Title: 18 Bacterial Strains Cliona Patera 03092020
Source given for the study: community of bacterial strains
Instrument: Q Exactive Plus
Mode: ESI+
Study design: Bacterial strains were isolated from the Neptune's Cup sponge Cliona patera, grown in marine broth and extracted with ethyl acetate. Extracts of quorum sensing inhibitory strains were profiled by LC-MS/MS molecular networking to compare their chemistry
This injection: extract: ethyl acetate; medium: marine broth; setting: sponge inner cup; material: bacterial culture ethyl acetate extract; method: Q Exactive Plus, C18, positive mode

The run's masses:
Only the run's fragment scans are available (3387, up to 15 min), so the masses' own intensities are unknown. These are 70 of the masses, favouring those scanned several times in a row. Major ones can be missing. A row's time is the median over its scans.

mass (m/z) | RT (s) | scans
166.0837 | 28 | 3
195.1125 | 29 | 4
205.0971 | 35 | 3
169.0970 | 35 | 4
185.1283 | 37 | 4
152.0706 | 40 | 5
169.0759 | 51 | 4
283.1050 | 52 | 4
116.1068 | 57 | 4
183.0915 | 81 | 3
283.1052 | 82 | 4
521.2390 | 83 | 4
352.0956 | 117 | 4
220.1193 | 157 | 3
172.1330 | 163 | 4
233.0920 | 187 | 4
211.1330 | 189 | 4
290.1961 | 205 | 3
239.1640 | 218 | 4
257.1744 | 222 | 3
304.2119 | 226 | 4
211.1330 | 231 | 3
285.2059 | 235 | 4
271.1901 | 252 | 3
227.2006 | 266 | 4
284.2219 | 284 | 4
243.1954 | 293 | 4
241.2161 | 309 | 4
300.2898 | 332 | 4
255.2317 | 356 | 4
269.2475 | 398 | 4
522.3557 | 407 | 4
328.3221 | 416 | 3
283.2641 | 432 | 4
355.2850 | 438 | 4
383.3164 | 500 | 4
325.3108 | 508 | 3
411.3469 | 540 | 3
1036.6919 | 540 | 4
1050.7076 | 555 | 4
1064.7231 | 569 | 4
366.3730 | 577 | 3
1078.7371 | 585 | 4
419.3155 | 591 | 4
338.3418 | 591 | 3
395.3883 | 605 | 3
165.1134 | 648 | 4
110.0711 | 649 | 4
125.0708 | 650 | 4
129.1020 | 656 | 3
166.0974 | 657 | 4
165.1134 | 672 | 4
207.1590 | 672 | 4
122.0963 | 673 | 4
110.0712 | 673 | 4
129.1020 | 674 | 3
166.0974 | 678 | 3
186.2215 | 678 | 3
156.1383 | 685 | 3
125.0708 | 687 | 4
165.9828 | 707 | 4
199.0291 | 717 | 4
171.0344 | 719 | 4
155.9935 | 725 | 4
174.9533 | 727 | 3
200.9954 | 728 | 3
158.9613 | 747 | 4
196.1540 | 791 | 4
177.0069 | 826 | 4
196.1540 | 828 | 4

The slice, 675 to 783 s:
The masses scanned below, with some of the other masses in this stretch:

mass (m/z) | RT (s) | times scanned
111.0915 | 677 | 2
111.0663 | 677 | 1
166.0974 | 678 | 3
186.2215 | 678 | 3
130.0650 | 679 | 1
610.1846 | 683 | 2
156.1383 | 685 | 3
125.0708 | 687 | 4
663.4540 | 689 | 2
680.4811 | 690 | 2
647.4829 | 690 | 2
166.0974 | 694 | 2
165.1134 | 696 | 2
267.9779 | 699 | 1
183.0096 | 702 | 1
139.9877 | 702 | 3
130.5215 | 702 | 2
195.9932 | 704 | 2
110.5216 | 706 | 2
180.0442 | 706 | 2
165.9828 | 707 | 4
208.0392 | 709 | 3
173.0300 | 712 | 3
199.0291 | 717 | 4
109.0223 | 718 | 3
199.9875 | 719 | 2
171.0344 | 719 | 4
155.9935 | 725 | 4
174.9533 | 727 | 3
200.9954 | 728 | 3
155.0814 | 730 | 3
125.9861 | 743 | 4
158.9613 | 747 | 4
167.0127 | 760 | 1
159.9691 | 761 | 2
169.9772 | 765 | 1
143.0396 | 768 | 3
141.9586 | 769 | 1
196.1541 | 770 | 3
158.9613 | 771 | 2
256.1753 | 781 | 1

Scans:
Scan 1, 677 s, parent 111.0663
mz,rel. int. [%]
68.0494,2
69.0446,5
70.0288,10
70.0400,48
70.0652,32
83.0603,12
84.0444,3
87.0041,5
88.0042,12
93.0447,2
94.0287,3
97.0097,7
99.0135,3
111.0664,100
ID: Ion formula probably C4H7N4+. This spectrum alone may not be enough to confirm it.

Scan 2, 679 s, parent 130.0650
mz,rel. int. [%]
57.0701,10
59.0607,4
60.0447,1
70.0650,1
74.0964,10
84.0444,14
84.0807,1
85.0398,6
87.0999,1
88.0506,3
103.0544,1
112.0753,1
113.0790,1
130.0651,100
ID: Ion formula probably C9H8N+. This spectrum alone may not be enough to confirm it.

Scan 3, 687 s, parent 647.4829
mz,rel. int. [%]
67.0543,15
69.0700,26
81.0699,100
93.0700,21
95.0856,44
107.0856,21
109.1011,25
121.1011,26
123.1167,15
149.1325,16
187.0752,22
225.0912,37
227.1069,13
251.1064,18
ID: Ion formula probably C46H63O2+. Estimated probability 0.58.
Fragment ions:
- 251.1064 C17H15O2+
- 227.1069 C15H15O2+
- 225.0912 C15H13O2+
- 187.0752 C12H11O2+
- 149.1325 C11H17+
- 123.1167 C9H15+
- 121.1011 C9H13+
- 109.1011 C8H13+
- 107.0856 C8H11+
- 95.0856 C7H11+
- 93.0700 C7H9+
- 81.0699 C6H9+
- 69.0700 C5H9+
- 67.0543 C5H7+

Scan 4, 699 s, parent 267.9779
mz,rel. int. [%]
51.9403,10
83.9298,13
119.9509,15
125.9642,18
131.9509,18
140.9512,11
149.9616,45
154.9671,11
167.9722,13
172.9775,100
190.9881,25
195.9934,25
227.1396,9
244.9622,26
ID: Reads as inorganic or metal-containing ion. Estimated probability 0.80.

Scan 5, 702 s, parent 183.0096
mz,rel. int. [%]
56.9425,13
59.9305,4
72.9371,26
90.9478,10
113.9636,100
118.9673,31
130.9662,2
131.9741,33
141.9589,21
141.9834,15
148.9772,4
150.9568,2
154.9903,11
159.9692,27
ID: Reads as inorganic or metal-containing ion. Estimated probability 0.80.

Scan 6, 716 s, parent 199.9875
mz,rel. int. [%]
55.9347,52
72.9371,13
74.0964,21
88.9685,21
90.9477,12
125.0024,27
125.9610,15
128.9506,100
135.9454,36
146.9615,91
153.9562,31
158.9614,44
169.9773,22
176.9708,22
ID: Reads as inorganic or metal-containing ion. Estimated probability 0.80.

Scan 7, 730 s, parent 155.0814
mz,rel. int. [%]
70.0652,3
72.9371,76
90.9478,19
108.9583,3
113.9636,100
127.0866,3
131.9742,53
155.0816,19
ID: Reads as inorganic or metal-containing ion. A better scan would help confirm this. Estimated probability 0.78.

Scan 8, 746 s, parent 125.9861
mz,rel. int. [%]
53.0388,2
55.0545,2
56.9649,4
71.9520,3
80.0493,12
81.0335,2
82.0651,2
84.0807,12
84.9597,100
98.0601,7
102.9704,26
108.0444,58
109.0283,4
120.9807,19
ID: Probably not a sample metabolite as such: calcium adduct ion, CaC3H4NO2+. Estimated probability 0.65.

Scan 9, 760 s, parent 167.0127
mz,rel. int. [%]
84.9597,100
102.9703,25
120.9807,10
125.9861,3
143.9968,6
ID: Probably not a sample metabolite as such: calcium adduct ion, CaC5H7N2O2+. Estimated probability 0.89.

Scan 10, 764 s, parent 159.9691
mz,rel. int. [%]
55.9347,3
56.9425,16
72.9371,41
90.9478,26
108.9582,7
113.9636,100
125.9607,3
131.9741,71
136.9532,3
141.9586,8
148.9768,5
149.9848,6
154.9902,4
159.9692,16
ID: Reads as inorganic or metal-containing ion. Estimated probability 0.80.

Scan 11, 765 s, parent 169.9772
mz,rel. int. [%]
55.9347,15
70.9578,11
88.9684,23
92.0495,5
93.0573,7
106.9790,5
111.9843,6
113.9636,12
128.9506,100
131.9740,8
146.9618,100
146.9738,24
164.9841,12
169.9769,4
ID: Reads as inorganic or metal-containing ion. Estimated probability 0.80.

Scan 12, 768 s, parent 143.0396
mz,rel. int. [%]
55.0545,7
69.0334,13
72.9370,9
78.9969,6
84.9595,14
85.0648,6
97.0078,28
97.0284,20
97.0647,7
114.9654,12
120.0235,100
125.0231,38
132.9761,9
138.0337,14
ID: By mass alone: 97.0647 C6H9O+, 69.0334 C4H5O+. No confident formula. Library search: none.

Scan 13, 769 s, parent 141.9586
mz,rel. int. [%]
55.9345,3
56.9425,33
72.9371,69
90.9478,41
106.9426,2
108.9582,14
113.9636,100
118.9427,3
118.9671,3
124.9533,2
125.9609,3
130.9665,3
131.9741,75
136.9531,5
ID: Reads as inorganic or metal-containing ion. Estimated probability 0.80.

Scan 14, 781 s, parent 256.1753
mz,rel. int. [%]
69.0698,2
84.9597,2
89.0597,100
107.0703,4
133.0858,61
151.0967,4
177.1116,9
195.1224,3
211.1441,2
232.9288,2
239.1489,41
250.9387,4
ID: Likely pentaethylene glycol, OCCOCCOCCOCCOCCO or a close isomer (C10H22O6, [M+NH4]+). Estimated probability 0.75.
Candidates for C10H22O6 [M+NH4]+, with the chance of each:
- pentaethylene glycol, OCCOCCOCCOCCOCCO: 0.45
- something else: 0.55
Fragment ions:
- 239.1489 C10H23O6+
- 177.1116 C8H17O4+
- 133.0858 C6H13O3+
- 89.0597 C4H9O2+

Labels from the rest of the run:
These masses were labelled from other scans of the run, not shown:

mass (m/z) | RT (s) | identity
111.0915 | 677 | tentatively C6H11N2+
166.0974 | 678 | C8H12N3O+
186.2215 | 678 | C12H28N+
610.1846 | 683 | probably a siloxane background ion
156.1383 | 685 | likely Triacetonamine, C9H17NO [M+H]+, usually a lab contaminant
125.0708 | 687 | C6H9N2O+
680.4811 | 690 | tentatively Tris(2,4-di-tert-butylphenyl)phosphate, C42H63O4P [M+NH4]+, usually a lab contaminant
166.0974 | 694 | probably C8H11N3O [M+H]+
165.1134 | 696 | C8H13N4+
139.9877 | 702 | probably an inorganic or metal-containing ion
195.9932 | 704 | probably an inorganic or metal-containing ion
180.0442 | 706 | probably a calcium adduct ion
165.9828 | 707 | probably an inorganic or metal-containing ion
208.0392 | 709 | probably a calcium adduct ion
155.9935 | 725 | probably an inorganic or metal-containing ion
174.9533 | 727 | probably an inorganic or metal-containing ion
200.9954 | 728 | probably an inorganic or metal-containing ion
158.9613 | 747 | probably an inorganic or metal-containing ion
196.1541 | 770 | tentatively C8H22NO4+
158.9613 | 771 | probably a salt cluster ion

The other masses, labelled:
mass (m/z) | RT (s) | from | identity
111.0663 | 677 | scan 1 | tentatively C4H7N4+
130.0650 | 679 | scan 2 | tentatively C9H8N+
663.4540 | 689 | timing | probably [M+H]+ of the molecule that gives 680.4811 (tentatively Tris(2,4-di-tert-butylphenyl)phosphate), usually a lab contaminant
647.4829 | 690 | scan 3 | tentatively C46H63O2+
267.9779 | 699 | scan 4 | probably an inorganic or metal-containing ion
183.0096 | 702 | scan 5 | probably an inorganic or metal-containing ion
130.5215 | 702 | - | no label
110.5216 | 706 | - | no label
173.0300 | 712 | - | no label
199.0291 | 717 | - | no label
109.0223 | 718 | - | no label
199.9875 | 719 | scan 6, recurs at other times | probably an inorganic or metal-containing ion (perhaps background, or a peak's tail)
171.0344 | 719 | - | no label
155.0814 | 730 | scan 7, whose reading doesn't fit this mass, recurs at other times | no label (perhaps background, or a peak's tail)
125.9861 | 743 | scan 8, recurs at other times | probably a calcium adduct ion (perhaps background, or a peak's tail)
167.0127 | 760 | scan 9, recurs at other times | probably a calcium adduct ion (perhaps background, or a peak's tail)
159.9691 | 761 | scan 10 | probably an inorganic or metal-containing ion
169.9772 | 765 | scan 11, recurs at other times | probably an inorganic or metal-containing ion (perhaps background, or a peak's tail)
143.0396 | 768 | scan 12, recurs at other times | no label (perhaps background, or a peak's tail)
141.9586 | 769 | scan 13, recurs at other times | probably an inorganic or metal-containing ion (perhaps background, or a peak's tail)
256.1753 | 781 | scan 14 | likely pentaethylene glycol or an isomer, C10H22O6 [M+NH4]+, usually a lab contaminant

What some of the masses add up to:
- At 690 s, 2 masses probably come from one molecule, tentatively Tris(2,4-di-tert-butylphenyl)phosphate (C42H63O4P), usually a lab contaminant: 680.4811 [M+NH4]+ and 663.4540 [M+H]+.